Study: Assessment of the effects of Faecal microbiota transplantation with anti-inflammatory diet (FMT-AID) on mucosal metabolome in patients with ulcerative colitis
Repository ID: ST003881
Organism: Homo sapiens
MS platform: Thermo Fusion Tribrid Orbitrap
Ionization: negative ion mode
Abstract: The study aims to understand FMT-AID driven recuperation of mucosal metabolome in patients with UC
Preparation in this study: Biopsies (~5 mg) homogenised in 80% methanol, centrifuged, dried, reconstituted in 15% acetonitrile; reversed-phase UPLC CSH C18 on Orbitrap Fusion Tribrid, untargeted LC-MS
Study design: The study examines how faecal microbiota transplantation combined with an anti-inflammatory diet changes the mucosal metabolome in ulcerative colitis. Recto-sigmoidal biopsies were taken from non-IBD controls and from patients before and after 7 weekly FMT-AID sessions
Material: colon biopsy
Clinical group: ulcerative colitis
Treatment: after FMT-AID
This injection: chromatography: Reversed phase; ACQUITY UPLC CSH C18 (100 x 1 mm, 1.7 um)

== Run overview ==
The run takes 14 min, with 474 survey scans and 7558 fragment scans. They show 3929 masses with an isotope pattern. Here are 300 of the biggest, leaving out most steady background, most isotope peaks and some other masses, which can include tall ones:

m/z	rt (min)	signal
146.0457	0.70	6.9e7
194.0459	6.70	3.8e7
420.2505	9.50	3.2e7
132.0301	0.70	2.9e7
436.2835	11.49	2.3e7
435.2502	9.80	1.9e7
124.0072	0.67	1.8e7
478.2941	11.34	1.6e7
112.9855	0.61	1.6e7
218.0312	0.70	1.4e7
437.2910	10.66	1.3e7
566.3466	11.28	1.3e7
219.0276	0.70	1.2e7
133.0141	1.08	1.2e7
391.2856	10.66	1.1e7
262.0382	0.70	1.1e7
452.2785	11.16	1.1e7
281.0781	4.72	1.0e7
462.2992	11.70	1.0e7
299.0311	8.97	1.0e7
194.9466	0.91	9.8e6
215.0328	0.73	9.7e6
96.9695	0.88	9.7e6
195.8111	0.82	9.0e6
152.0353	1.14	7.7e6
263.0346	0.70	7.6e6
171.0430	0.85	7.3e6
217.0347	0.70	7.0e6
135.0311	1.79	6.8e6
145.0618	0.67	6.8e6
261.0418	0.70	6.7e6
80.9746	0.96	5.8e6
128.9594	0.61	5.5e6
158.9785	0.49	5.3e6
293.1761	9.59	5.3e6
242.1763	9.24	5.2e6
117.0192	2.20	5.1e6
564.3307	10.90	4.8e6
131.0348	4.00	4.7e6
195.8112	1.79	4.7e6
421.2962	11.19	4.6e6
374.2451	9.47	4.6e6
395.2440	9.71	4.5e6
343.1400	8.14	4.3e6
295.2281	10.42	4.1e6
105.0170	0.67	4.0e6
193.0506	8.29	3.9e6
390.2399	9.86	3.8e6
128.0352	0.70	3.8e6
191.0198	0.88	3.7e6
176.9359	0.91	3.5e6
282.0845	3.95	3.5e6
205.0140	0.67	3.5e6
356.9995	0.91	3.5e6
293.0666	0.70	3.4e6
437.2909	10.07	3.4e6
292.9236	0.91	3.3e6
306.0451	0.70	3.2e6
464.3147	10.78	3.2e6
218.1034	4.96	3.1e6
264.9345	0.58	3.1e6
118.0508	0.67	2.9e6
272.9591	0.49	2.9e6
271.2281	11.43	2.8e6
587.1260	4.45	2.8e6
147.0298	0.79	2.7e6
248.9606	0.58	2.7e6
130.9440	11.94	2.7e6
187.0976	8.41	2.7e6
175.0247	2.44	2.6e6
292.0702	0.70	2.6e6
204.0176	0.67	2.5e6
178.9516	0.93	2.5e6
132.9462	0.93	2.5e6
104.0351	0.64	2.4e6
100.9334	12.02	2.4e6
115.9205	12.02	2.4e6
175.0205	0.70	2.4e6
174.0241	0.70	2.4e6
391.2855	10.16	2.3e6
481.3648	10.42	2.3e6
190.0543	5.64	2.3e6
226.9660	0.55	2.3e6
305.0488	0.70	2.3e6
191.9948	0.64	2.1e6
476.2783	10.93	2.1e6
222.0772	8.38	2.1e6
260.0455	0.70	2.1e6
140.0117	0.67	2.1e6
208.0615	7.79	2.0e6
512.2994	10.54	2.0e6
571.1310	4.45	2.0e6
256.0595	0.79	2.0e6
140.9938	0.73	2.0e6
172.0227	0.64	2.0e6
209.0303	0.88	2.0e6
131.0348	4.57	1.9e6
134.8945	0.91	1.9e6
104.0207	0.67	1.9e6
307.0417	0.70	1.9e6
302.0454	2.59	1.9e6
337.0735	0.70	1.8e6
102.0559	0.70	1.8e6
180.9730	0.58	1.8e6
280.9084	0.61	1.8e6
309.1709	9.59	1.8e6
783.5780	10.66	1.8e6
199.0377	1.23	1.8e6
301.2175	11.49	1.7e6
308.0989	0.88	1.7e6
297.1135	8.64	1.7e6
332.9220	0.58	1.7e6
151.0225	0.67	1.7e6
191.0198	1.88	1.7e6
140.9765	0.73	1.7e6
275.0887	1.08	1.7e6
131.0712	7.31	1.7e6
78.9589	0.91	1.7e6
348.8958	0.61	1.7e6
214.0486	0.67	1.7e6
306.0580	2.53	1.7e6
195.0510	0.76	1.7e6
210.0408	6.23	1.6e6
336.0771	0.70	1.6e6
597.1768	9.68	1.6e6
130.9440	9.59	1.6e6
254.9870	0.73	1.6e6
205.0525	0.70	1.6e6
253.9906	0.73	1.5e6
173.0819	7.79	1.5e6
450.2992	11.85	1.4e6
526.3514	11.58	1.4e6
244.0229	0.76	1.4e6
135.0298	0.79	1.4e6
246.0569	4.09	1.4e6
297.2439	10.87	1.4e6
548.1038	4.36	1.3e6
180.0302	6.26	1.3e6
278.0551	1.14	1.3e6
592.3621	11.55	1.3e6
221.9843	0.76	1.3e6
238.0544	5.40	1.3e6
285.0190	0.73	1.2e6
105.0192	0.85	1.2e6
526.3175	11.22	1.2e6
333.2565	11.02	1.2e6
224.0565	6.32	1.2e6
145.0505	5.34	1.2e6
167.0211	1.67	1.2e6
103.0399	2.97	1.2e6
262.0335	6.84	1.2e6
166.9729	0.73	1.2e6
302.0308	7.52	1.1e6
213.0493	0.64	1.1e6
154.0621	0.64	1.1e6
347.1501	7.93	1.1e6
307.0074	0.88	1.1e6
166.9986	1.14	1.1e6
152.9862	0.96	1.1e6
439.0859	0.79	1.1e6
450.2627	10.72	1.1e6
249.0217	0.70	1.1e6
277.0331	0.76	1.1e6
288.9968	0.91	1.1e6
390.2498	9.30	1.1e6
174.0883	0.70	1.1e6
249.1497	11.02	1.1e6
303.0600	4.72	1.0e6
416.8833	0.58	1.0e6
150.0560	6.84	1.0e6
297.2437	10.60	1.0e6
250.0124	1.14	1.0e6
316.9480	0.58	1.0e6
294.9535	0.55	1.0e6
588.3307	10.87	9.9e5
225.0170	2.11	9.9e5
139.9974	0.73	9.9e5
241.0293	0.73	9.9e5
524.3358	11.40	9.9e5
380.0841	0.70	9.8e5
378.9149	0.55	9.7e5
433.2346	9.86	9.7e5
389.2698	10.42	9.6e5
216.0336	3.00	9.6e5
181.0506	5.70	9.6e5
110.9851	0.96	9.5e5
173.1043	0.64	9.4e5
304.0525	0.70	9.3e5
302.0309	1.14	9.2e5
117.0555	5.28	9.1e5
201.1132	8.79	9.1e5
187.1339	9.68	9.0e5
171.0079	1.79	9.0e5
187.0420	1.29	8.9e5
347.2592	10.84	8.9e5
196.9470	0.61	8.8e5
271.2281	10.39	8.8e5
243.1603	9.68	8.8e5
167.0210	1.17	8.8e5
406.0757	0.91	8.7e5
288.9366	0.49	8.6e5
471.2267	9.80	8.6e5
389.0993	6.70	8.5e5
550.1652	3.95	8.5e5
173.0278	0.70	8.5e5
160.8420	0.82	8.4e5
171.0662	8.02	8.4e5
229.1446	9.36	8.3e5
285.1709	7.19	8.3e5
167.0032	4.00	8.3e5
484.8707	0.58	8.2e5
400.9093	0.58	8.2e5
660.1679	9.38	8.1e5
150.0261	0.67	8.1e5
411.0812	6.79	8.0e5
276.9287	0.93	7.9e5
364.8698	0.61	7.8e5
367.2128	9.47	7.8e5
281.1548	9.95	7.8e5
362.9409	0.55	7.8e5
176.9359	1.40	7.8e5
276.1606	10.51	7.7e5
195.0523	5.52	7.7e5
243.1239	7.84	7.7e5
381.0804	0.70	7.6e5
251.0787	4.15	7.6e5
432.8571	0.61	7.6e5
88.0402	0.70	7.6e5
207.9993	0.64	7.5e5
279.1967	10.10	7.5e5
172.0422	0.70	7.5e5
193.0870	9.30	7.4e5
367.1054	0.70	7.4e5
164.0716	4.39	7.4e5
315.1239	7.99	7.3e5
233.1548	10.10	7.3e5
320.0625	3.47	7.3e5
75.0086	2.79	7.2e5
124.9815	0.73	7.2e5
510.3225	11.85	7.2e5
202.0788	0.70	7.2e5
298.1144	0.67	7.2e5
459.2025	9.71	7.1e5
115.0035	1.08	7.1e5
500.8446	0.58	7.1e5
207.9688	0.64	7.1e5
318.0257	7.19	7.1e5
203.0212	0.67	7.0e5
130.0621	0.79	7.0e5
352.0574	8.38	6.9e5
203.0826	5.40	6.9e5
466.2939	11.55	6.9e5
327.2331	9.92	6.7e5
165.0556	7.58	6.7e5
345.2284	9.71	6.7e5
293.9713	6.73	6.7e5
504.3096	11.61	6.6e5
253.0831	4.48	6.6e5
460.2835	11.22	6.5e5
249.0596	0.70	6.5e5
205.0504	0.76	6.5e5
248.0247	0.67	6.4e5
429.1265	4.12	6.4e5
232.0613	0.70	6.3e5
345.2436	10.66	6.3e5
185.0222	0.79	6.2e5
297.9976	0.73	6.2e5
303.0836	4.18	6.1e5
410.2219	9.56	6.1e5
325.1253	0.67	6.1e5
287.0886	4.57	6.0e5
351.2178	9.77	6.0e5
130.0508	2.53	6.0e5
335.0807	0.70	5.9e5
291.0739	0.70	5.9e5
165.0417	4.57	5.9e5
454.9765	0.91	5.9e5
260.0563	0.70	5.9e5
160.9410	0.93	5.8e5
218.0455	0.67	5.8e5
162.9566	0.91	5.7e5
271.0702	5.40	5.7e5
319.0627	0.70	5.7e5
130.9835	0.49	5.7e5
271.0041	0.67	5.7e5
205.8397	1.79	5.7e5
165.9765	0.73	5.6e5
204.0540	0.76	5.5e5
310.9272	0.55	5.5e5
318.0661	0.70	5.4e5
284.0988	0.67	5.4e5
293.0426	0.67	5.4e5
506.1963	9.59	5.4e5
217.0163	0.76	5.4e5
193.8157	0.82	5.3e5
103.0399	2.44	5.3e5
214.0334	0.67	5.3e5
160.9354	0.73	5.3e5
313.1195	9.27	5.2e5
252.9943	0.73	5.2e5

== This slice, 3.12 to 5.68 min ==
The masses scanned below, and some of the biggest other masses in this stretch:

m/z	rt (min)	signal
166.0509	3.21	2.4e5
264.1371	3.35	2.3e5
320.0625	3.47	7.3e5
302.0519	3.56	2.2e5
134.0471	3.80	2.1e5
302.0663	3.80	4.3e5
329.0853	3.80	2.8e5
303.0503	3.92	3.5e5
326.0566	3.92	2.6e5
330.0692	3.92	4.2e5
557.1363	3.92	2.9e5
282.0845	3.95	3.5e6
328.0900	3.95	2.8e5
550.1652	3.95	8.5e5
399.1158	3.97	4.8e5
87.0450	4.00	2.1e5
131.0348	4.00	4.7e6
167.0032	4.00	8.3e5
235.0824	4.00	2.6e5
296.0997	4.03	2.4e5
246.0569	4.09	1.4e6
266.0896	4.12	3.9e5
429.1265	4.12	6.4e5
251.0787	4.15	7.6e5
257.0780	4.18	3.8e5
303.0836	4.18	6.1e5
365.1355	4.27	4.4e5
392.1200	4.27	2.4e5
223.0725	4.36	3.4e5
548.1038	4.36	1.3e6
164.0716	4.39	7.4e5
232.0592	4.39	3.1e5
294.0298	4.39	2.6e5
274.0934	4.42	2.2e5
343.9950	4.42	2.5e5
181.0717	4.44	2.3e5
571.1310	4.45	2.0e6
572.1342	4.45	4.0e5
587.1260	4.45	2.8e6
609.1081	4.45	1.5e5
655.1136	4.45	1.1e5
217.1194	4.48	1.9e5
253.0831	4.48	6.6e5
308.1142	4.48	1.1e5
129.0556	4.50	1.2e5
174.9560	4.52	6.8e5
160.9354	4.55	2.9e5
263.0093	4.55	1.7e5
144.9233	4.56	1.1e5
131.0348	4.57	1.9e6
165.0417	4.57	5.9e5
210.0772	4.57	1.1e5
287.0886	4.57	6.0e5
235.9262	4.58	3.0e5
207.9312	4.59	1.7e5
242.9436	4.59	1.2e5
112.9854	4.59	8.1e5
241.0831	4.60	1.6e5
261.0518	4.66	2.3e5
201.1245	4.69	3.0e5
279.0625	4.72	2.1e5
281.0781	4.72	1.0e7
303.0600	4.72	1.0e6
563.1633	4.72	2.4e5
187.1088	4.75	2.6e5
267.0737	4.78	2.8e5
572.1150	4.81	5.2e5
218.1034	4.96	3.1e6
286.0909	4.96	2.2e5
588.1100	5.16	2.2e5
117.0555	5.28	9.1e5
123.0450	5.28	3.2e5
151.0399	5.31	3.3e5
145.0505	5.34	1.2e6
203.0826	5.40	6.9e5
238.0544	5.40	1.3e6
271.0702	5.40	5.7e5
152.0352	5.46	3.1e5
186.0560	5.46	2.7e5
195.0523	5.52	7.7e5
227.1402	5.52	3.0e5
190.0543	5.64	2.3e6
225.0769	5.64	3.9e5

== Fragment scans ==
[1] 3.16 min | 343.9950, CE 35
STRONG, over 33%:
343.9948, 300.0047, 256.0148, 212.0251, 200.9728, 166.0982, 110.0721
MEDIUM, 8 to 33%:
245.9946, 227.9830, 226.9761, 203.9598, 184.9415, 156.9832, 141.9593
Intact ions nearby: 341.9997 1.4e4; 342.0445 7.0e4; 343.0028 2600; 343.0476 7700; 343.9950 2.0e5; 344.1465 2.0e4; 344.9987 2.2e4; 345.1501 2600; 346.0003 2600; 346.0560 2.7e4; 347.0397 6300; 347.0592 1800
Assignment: Likely inorganic or metal-containing ion. A better scan would help confirm this.

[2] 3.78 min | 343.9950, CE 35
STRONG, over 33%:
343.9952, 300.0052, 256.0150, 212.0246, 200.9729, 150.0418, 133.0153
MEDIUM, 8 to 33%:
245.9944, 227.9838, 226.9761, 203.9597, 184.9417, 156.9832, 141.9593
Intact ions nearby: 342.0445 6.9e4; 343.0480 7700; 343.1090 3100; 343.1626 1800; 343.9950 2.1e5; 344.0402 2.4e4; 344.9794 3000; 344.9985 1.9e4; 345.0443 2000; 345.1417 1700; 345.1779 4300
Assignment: Likely inorganic or metal-containing ion. A better scan would help confirm this.

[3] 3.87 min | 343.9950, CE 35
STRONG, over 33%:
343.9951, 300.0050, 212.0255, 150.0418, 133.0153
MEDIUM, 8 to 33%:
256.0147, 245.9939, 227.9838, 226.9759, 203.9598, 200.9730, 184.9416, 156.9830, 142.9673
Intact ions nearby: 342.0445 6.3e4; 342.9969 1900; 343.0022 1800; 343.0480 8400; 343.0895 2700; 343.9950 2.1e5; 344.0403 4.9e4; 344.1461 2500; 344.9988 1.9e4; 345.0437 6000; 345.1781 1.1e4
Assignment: Likely inorganic or metal-containing ion. A better scan would help confirm this.

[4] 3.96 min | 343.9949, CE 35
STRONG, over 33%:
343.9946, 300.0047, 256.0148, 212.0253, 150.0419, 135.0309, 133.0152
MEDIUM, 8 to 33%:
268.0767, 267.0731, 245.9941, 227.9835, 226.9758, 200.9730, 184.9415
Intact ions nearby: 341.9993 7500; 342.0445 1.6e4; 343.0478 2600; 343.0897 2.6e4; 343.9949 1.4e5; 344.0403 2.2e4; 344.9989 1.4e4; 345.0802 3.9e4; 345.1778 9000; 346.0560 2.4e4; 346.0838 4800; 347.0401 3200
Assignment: Likely inorganic or metal-containing ion. A better scan would help confirm this.

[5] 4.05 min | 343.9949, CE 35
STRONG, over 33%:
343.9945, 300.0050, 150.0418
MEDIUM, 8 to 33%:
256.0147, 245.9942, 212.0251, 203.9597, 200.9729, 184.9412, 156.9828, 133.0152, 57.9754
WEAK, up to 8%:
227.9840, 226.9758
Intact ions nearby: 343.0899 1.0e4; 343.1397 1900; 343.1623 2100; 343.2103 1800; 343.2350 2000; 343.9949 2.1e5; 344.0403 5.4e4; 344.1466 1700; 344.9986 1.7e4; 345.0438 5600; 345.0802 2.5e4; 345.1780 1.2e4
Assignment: Likely inorganic or metal-containing ion. A better scan would help confirm this.

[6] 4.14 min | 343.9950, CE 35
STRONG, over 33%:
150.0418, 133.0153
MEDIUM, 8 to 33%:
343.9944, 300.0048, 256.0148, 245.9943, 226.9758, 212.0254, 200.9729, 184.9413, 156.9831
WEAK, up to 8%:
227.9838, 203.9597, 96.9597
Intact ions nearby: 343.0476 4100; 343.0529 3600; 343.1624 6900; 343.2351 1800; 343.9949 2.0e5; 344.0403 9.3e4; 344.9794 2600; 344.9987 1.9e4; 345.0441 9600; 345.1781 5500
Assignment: Likely inorganic or metal-containing ion. A better scan would help confirm this.

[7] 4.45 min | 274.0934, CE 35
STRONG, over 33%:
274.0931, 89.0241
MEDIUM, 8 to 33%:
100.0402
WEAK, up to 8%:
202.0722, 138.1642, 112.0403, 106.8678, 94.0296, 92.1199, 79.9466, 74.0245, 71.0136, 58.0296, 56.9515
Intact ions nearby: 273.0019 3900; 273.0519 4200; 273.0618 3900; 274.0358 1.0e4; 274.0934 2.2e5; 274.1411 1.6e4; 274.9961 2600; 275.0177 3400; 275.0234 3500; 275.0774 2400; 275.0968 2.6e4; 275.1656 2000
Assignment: Ion C11H16NO7-, likely [M-H]- of C11H17NO7; structure open.
Structure candidates for C11H17NO7 [M-H]-, most likely first: CC(O)=NC1C2OCC(O2)C(O)C1OC(C)C(=O)O (0.43) | CC(=O)NC1C2COC(O2)C(O)C1OC(C)C(=O)O (0.06) | other (0.51)
Annotated peaks: 58.0296: C2H4NO- | 71.0136: C3H3O2- | 89.0241: C3H5O3- | 100.0402: C4H6NO2- | 274.0931: C11H16NO7- precursor

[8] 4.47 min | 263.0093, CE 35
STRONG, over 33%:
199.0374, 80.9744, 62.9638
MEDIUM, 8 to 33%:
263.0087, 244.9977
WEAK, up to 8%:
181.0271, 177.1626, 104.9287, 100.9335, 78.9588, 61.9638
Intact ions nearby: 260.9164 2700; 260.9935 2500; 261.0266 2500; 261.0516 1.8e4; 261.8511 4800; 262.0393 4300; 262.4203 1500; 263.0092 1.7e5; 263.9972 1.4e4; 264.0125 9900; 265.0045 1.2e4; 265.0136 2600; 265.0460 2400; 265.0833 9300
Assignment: Tentative composition C5H13O8P2-.
Annotated peaks: 78.9588: O3P- | 80.9744: H2O3P- | 181.0271: C5H10O5P- loss of H3O3P | 244.9977: C5H11O7P2- loss of H2O | 263.0087: C5H13O8P2- precursor

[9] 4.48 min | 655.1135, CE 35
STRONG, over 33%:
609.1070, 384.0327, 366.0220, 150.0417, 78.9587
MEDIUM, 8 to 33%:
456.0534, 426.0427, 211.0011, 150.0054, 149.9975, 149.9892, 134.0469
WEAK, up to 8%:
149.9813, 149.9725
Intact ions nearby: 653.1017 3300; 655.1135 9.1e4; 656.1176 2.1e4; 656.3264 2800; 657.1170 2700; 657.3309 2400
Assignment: Tentative composition C20H25N8NaO14P-. Another ion of the same compound would help confirm this.
Annotated peaks: 78.9587: O3P- | 149.9813: C4HNNaO4- | 609.1070: C19H23N8NaO12P- loss of CH2O2

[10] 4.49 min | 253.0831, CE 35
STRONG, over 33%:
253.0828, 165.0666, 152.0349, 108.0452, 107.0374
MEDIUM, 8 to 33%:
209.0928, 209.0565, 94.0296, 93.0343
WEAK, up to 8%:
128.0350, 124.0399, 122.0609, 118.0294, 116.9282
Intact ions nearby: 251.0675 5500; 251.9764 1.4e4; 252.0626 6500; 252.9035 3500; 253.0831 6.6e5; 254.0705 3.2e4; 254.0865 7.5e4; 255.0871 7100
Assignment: Ion C11H13N2O5-, likely [M-H]- of C11H14N2O5; structure open.
Structure candidates for C11H14N2O5 [M-H]-, most likely first: CC(O)C(N)C(=O)Nc1ccc(O)c(C(=O)O)c1 (in silico) (0.22) | other (0.78)
Annotated peaks: 93.0343: C6H5O- | 94.0296: C5H4NO- | 107.0374: C6H5NO-• | 108.0452: C6H6NO- | 118.0294: C7H4NO- | 122.0609: C7H8NO- | 124.0399: C6H6NO2- | 128.0350: C5H6NO3- | 152.0349: C7H6NO3- | 165.0666: C8H9N2O2- loss of C3H4O3 | 209.0565: C9H9N2O4- loss of C2H4O | 209.0928: C10H13N2O3- loss of CO2 | 253.0828: C11H13N2O5- precursor

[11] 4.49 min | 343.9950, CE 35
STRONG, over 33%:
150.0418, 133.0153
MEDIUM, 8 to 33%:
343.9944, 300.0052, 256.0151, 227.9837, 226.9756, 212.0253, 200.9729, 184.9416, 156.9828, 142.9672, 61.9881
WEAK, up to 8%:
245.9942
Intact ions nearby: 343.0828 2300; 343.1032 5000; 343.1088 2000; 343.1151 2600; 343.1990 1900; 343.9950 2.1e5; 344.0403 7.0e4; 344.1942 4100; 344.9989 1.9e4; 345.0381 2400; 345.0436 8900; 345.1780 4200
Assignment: Likely inorganic or metal-containing ion. A better scan would help confirm this.

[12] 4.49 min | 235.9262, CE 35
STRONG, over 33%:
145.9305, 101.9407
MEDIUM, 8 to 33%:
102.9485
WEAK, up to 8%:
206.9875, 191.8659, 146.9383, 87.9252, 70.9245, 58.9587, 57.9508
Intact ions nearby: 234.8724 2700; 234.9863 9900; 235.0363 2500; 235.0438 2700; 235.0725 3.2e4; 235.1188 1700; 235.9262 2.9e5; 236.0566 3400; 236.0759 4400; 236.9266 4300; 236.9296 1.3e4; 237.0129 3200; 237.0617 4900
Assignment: Likely inorganic or metal-containing ion.

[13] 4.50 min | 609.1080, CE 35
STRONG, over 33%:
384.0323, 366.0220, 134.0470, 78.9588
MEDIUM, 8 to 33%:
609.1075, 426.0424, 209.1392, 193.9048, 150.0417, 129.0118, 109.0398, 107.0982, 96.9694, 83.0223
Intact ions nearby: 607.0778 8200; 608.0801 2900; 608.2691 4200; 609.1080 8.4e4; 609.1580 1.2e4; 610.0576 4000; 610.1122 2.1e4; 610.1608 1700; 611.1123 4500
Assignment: Appears at about the same time as scan 9, whose fragments include this mass, so it may be a piece formed before the scan. From this scan alone: [M+Na-2H]- of C19H25N8O12P; a weak lead is Nc1ccn(C2OC(COP(=O)(O)OC3C(CO)OC(n4cnc5c(=O)[nH]c(N)nc54)C3O)C(O)C2O)c(=O)n1 or something close to it. Another ion of the same compound would help confirm this.
Annotated peaks: 78.9588: O3P- | 96.9694: H2O4P- | 109.0398: C5H5N2O- | 609.1075: C19H23N8NaO12P- precursor

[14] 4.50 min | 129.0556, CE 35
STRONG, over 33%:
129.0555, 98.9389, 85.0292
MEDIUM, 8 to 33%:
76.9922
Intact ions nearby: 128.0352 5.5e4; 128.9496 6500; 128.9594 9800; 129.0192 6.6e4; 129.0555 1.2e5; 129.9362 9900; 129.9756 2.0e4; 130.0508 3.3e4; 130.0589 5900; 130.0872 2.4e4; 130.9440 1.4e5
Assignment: Tentative composition C6H9O3-.

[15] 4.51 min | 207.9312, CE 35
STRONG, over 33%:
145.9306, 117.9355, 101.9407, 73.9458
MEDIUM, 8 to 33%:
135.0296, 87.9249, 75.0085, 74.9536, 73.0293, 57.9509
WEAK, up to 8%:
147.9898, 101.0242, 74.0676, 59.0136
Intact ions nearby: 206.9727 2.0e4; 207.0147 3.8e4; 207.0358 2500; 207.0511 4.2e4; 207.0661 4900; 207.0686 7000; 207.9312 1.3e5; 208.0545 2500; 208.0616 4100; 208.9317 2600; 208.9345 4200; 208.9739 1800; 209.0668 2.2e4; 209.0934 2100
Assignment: Likely inorganic or metal-containing ion.

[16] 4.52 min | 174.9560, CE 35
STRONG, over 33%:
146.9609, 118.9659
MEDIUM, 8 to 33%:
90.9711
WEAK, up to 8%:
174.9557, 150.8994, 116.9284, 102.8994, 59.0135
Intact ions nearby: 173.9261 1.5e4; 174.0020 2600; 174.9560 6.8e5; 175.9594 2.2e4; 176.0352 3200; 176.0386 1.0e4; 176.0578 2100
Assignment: Likely calcium adduct ion: CaC3H3O6-.

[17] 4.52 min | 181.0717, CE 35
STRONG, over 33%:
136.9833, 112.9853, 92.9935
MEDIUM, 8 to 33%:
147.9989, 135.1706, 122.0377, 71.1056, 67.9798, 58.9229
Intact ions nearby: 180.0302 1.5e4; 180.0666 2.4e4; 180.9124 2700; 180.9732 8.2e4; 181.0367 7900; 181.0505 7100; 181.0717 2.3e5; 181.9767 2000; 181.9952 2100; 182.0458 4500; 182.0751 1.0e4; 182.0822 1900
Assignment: Tentative composition C6H13O6-. Much of the strong signal is not assigned to this ion.

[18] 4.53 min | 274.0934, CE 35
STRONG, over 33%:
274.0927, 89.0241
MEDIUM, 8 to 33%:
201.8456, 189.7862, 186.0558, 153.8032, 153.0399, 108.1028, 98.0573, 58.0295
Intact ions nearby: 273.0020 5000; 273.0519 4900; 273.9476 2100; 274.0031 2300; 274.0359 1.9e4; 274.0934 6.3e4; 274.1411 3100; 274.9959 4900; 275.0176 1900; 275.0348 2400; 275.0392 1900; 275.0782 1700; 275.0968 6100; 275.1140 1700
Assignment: Tentatively CC(O)=NC1C2OCC(O2)C(O)C1OC(C)C(=O)O (C11H17NO7, [M-H]-).
Structure candidates for C11H17NO7 [M-H]-, most likely first: CC(O)=NC1C2OCC(O2)C(O)C1OC(C)C(=O)O (0.58) | CC(=O)NC1C2COC(O2)C(O)C1OC(C)C(=O)O (0.06) | CC(C)=CC(=O)NC1OC(C(=O)O)C(O)C(O)C1O (0.03) | other (0.33)
Annotated peaks: 58.0295: C2H4NO- | 89.0241: C3H5O3- | 153.0399: C4H9O6- | 274.0927: C11H16NO7- precursor

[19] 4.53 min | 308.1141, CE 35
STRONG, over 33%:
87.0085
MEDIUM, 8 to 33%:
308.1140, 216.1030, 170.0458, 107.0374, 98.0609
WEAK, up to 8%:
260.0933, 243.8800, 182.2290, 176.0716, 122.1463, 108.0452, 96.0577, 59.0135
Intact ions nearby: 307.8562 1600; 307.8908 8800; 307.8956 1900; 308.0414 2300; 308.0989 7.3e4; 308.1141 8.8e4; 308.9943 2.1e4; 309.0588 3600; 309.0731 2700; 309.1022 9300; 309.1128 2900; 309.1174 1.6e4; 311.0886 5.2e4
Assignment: Tentative composition C15H18NO6-. The spectrum may be mixed.
Annotated peaks: 59.0135: C2H3O2- | 87.0085: C3H3O3- | 98.0609: C5H8NO- | 107.0374: C6H5NO-• | 108.0452: C6H6NO- | 170.0458: C7H8NO4- | 176.0716: C10H10NO2- | 216.1030: C13H14NO2- loss of C2H4O4 | 308.1140: C15H18NO6- precursor

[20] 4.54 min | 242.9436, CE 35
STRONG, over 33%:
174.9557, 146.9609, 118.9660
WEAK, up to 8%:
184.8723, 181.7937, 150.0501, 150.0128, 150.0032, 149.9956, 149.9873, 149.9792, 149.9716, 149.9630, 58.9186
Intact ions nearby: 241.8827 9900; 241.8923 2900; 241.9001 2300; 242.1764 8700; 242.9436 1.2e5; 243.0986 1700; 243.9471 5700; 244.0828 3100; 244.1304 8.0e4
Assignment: Likely inorganic or metal-containing ion.

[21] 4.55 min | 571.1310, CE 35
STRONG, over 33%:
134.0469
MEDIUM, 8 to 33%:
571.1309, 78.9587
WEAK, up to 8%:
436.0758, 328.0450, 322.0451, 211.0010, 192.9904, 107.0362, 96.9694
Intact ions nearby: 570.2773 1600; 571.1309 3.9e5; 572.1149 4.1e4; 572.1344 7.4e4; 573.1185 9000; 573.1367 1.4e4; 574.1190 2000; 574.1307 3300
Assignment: [M-H]- of C19H25N8O11P; a weak lead is Nc1ccn(C2OC(COP(=O)(O)OC3C(CO)OC(n4cnc5c(N)ncnc54)C3O)C(O)C2O)c(=O)n1 or something close to it. Likely class: Pyrimidine nucleotides.
Structure candidates for C19H25N8O11P [M-H]-, most likely first: Nc1ccn(C2OC(COP(=O)(O)OC3C(CO)OC(n4cnc5c(N)ncnc54)C3O)C(O)C2O)c(=O)n1 (0.28) | CpA, Nc1ccn(C2OC(CO)C(OP(=O)(O)OCC3OC(n4cnc5c(N)ncnc54)C(O)C3O)C2O)c(=O)n1 (0.20) | Nc1ccn(C2OC(CO)C(O)C2OP(=O)(O)OCC2OC(n3cnc4c(N)ncnc43)C(O)C2O)c(=O)n1 (0.13) | Nc1ccn(C2OC(COP(=O)(O)OC3C(O)C(CO)OC3n3cnc4c(N)ncnc43)C(O)C2O)c(=O)n1 (0.07) | other (0.32)
Annotated peaks: 78.9587: O3P- | 96.9694: H2O4P- | 134.0469: C5H4N5- | 571.1309: C19H24N8O11P- precursor

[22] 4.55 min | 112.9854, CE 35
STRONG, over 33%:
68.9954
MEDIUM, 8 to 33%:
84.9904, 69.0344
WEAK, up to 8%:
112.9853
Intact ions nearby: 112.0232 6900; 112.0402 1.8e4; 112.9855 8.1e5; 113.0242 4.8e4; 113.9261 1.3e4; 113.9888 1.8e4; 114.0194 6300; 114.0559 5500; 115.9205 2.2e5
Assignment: Likely Trifluoroacetic acid, O=C(O)C(F)(F)F (C2HF3O2, [M-H]-).
Structure candidates for C2HF3O2 [M-H]-, most likely first: Trifluoroacetic acid, O=C(O)C(F)(F)F (0.81) | other (0.19)
Annotated peaks: 68.9954: CF3- loss of CO2 | 84.9904: CF3O- loss of CO | 112.9853: C2F3O2- precursor

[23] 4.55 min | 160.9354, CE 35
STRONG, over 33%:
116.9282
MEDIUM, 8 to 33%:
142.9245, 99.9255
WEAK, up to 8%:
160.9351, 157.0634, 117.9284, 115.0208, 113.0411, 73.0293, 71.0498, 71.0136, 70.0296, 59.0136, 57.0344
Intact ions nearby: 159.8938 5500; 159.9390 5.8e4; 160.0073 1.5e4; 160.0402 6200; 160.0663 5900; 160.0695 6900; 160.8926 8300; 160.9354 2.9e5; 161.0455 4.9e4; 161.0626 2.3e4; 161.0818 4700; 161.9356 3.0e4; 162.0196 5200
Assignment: Likely inorganic or metal-containing ion.

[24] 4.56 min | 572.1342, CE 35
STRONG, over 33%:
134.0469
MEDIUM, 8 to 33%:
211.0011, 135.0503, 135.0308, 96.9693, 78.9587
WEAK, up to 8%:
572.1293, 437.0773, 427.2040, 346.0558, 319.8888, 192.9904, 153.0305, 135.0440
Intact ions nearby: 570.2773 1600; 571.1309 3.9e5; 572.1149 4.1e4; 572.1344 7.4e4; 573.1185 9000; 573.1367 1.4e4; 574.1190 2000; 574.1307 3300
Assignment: [M-H]- of C19H25N8O11P; a weak lead is Nc1ccn(C2OC(COP(=O)(O)OC3C(CO)OC(n4cnc5c(N)ncnc54)C3O)C(O)C2O)c(=O)n1 or something close to it. The selected precursor is its M+1 isotope peak.

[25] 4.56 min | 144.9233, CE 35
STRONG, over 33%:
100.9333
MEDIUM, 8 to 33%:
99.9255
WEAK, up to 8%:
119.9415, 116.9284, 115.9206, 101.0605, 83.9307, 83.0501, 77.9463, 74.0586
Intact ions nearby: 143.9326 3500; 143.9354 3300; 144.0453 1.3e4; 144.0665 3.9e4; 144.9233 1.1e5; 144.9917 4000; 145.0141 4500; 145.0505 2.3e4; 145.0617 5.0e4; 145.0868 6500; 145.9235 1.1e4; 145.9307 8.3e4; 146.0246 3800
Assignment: Likely inorganic or metal-containing ion.

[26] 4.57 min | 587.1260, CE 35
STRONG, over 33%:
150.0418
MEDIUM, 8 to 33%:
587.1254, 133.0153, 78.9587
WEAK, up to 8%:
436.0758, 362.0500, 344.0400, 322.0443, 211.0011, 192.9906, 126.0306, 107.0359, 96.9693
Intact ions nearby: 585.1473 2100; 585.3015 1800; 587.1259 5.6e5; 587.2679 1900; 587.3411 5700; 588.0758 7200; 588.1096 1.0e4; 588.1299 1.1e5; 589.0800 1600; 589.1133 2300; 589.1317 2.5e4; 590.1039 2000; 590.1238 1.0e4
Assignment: Elutes with scan 13, and the two masses fit one molecule, C19H25N8O12P, as [M+Na-2H]- there and [M-H]- here. [M-H]- of C19H25N8O12P; a weak lead is Nc1ccn(C2OC(COP(=O)(O)OC3C(CO)OC(n4cnc5c(=O)[nH]c(N)nc54)C3O)C(O)C2O)c(=O)n1 or something close to it.
Structure candidates for C19H25N8O12P [M-H]-, most likely first: Nc1ccn(C2OC(COP(=O)(O)OC3C(CO)OC(n4cnc5c(=O)[nH]c(N)nc54)C3O)C(O)C2O)c(=O)n1 (0.42) | Nc1ccn(C2OC(CO)C(OP(=O)(O)OCC3OC(n4cnc5c(=O)[nH]c(N)nc54)C(O)C3O)C2O)c(=O)n1 (0.24) | N=c1ccn(C2OC(CO)C(O)C2OP(=O)(O)OCC2OC(n3cnc4c(O)nc(=N)[nH]c43)C(O)C2O)c(O)n1 (0.08) | Nc1ccn(C2OC(COP(=O)(O)OC3C(O)C(CO)OC3n3cnc4c(=O)[nH]c(N)nc43)C(O)C2O)c(=O)n1 (0.04) | Nc1ccn(C2OC(COP(=O)(O)OCC3OC(n4cnc5c(=O)[nH]c(N)nc54)C(O)C3O)C(O)C2O)c(=O)n1 (0.04) | other (0.18)
Annotated peaks: 78.9587: O3P- | 96.9693: H2O4P- | 150.0418: C5H4N5O- | 211.0011: C5H8O7P- | 587.1254: C19H24N8O12P- precursor

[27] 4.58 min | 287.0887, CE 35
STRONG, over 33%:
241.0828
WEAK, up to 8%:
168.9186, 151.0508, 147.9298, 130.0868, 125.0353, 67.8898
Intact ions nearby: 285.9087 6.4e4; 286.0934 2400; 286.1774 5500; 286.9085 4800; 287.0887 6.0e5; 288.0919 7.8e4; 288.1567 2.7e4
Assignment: The ion is C11H15N2O7-. Likely class: Pyrimidine nucleosides.
Annotated peaks: 125.0353: C5H5N2O2- | 241.0828: C10H13N2O5- loss of CH2O2

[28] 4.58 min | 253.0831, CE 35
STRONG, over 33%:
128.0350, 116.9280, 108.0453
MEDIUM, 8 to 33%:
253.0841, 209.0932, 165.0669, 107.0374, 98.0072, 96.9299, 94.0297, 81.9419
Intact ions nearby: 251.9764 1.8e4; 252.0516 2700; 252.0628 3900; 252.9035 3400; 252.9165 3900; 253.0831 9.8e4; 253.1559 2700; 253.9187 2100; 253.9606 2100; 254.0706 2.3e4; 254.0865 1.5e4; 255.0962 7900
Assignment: Ion C11H13N2O5-, likely [M-H]- of C11H14N2O5; structure open. A better scan would help confirm this.
Structure candidates for C11H14N2O5 [M-H]-, most likely first: CC(O)C(N)C(=O)Nc1ccc(O)c(C(=O)O)c1 (in silico) (0.20) | other (0.80)
Annotated peaks: 94.0297: C5H4NO- | 107.0374: C6H5NO-• | 108.0453: C6H6NO- | 128.0350: C5H6NO3- | 165.0669: C8H9N2O2- loss of C3H4O3 | 209.0932: C10H13N2O3- loss of CO2 | 253.0841: C11H13N2O5- precursor

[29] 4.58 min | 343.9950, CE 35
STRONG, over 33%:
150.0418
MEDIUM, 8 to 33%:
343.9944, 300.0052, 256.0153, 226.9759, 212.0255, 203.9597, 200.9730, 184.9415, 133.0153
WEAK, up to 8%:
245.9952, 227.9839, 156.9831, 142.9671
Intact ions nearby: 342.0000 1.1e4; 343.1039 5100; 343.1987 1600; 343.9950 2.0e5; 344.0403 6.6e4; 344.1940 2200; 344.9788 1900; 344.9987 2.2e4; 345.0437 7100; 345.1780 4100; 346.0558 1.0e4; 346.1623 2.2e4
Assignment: Likely inorganic or metal-containing ion. A better scan would help confirm this.

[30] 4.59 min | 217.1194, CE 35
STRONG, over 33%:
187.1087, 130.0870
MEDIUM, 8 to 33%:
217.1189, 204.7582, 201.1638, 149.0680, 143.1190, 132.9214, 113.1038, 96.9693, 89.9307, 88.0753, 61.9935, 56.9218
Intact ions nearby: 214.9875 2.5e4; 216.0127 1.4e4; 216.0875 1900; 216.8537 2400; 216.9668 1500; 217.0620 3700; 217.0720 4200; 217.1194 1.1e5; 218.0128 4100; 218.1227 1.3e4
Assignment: [M-H]- of C9H18N2O4; a weak lead is Serylleucine, CC(C)CC(NC(=O)C(N)CO)C(=O)O or something close to it. Likely class: Carboxylic acids and derivatives.
Structure candidates for C9H18N2O4 [M-H]-, most likely first: Serylleucine, CC(C)CC(NC(=O)C(N)CO)C(=O)O (0.36) | Ser-Ile, CCC(C)C(NC(=O)C(N)CO)C(=O)O (0.07) | isoleucylserine, CCC(C)C(N)C(=O)NC(CO)C(=O)O (0.07) | Leu-Ser, CC(C)CC(N)C(=O)NC(CO)C(=O)O (0.05) | other (0.45)
Annotated peaks: 130.0870: C6H12NO2- loss of C3H5NO2 | 143.1190: C7H15N2O- loss of C2H2O3 | 187.1087: C8H15N2O3- loss of CH2O | 217.1189: C9H17N2O4- precursor

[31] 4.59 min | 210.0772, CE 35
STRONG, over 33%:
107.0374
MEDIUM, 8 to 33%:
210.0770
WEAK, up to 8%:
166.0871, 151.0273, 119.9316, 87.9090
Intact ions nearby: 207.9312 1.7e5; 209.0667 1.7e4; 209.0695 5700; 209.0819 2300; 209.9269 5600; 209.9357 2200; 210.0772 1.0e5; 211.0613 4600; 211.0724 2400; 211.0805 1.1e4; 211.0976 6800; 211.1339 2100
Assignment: The ion is C10H12NO4-.
Annotated peaks: 107.0374: C6H5NO-• | 166.0871: C9H12NO2- loss of CO2 | 210.0770: C10H12NO4- precursor

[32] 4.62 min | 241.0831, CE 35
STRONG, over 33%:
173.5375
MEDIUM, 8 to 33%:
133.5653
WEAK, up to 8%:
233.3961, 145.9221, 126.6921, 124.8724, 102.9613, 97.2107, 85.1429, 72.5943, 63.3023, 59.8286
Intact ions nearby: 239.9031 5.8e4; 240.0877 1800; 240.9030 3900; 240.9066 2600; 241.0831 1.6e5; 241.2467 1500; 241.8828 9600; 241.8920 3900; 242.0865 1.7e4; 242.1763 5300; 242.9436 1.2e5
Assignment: Comes out with scan 27, whose fragments include this mass, so it may be a piece broken off in the ion source. Without that clue: Tentative composition C10H13N2O5-. Much of the strong signal is not assigned to this ion.

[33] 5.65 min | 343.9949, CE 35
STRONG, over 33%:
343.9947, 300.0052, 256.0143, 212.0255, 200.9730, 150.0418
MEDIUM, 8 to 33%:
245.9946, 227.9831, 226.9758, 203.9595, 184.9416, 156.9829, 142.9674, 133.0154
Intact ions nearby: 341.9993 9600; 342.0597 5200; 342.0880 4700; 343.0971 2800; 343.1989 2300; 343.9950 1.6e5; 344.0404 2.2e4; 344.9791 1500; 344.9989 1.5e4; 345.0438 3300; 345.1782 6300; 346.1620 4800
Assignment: Likely inorganic or metal-containing ion. A better scan would help confirm this.

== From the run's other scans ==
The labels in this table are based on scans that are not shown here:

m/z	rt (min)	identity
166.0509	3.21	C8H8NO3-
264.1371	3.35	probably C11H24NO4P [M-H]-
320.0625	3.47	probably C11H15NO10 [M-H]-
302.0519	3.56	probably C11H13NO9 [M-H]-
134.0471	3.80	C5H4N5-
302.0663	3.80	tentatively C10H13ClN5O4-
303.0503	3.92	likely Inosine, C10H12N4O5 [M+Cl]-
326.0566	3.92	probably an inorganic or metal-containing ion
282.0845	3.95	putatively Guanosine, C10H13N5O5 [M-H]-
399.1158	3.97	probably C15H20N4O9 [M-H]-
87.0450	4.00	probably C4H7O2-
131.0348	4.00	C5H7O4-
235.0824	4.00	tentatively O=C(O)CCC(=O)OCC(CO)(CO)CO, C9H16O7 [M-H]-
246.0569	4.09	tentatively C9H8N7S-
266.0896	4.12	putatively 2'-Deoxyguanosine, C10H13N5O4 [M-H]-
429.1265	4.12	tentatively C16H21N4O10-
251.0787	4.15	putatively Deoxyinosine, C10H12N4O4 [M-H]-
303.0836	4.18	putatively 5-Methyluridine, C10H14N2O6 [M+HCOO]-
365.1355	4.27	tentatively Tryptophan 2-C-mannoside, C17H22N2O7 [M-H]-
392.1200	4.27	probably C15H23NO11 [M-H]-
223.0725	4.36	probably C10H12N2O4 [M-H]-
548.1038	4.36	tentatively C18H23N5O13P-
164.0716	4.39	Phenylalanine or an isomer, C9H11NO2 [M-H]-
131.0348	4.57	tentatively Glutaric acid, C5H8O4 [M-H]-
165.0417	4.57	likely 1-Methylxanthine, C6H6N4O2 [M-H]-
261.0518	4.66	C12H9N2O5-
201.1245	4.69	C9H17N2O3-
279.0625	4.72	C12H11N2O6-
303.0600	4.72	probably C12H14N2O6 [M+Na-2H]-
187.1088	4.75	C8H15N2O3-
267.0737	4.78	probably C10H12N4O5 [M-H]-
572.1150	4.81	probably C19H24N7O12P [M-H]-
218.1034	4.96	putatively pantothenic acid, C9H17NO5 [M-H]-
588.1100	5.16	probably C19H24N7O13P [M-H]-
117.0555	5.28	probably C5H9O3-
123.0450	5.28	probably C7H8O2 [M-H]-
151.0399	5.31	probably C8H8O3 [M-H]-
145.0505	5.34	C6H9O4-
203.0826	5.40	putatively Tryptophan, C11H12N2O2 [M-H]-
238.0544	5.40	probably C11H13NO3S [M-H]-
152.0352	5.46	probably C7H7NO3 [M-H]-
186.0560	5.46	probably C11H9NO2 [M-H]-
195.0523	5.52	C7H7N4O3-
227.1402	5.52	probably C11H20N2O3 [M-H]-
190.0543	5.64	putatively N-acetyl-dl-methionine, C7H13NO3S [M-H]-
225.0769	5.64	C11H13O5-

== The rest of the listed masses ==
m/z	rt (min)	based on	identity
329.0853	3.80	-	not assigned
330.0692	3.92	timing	probably [M+NO3]- of the molecule that gives 303.0503 (likely Inosine)
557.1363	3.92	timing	probably [2M+Na-2H]- of the molecule that gives 303.0503 (likely Inosine)
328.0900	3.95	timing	probably [M+HCOO]- of the molecule that gives 282.0845 (putatively Guanosine)
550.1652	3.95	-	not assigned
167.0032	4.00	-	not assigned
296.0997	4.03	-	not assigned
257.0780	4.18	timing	probably [M-H]- of the molecule that gives 303.0836 (putatively 5-Methyluridine)
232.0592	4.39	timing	probably [M-H+HCOONa]- of the molecule that gives 164.0716 (Phenylalanine or an isomer)
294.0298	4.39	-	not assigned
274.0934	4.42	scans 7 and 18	tentatively CC(O)=NC1C2OCC(O2)C(O)C1OC(C)C(=O)O, C11H17NO7 [M-H]-
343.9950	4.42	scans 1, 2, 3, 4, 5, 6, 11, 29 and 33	probably an inorganic or metal-containing ion
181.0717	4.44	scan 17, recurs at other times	tentatively C6H13O6- (the spectrum may be mixed) (perhaps background, or a peak's tail)
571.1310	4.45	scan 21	tentatively Nc1ccn(C2OC(COP(=O)(O)OC3C(CO)OC(n4cnc5c(N)ncnc54)C3O)C(O)C2O)c(=O)n1 or an isomer, C19H25N8O11P [M-H]-
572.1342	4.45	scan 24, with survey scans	probably an isotope peak of 571.1310
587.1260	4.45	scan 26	tentatively Nc1ccn(C2OC(COP(=O)(O)OC3C(CO)OC(n4cnc5c(=O)[nH]c(N)nc54)C3O)C(O)C2O)c(=O)n1 or an isomer, C19H25N8O12P [M-H]-
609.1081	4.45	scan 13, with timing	probably [M+Na-2H]- of the molecule that gives 587.1260 (C19H25N8O12P)
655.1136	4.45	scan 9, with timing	probably [M-H+HCOONa]- of the molecule that gives 587.1260 (C19H25N8O12P)
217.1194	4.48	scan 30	tentatively Serylleucine or an isomer, C9H18N2O4 [M-H]-
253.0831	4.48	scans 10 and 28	probably C11H14N2O5 [M-H]-
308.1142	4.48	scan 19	tentatively C15H18NO6- (the spectrum may be mixed)
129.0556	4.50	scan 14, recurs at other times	tentatively C6H9O3- (perhaps background, or a peak's tail)
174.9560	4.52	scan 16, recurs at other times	probably a calcium adduct ion (perhaps background, or a peak's tail)
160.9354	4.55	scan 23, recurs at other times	probably an inorganic or metal-containing ion (perhaps background, or a peak's tail)
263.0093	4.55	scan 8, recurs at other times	tentatively C5H13O8P2- (perhaps background, or a peak's tail)
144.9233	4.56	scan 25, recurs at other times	probably an inorganic or metal-containing ion (perhaps background, or a peak's tail)
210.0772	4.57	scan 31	C10H12NO4-
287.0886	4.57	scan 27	C11H15N2O7-
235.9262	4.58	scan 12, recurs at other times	probably an inorganic or metal-containing ion (perhaps background, or a peak's tail)
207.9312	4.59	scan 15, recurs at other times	probably an inorganic or metal-containing ion (perhaps background, or a peak's tail)
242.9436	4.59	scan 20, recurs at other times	probably an inorganic or metal-containing ion (perhaps background, or a peak's tail)
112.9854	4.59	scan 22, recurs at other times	likely Trifluoroacetic acid, C2HF3O2 [M-H]-, usually a lab contaminant (perhaps background, or a peak's tail)
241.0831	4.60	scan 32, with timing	C10H13N2O5-, probably an in-source fragment of the molecule that gives 287.0886 (C11H15N2O7-)
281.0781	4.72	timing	probably [M-H]- of the molecule that gives 303.0600 (C12H14N2O6)
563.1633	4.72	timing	probably [2M-H]- of the molecule that gives 303.0600 (C12H14N2O6)
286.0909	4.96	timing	probably [M-H+HCOONa]- of the molecule that gives 218.1034 (putatively pantothenic acid)
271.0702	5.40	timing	probably [M-H+HCOONa]- of the molecule that gives 203.0826 (putatively Tryptophan)

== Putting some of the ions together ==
- At 3.92 min, 3 masses probably come from one molecule, likely Inosine (C10H12N4O5): 303.0503 [M+Cl]-, 330.0692 [M+NO3]- and 557.1363 [2M+Na-2H]-.
- At 3.95 min, 2 masses probably come from one molecule, putatively Guanosine (C10H13N5O5): 282.0845 [M-H]- and 328.0900 [M+HCOO]-.
- At 4.18 min, 2 masses probably come from one molecule, putatively 5-Methyluridine (C10H14N2O6): 303.0836 [M+HCOO]- and 257.0780 [M-H]-.
- At 4.39 min, 2 masses probably come from one molecule, Phenylalanine or an isomer (C9H11NO2): 164.0716 [M-H]- and 232.0592 [M-H+HCOONa]-.
- At 4.45 min, 3 masses probably come from one molecule, tentatively Nc1ccn(C2OC(COP(=O)(O)OC3C(CO)OC(n4cnc5c(=O)[nH]c(N)nc54)C3O)C(O)C2O)c(=O)n1 or an isomer (C19H25N8O12P): 587.1260 [M-H]-, 609.1081 [M+Na-2H]- and 655.1136 [M-H+HCOONa]-.
- At 4.72 min, 3 masses probably come from one molecule, C12H14N2O6: 303.0600 [M+Na-2H]-, 281.0781 [M-H]- and 563.1633 [2M-H]-.
- At 4.96 min, 2 masses probably come from one molecule, putatively pantothenic acid (C9H17NO5): 218.1034 [M-H]- and 286.0909 [M-H+HCOONa]-.
- At 5.40 min, 2 masses probably come from one molecule, putatively Tryptophan (C11H12N2O2): 203.0826 [M-H]- and 271.0702 [M-H+HCOONa]-.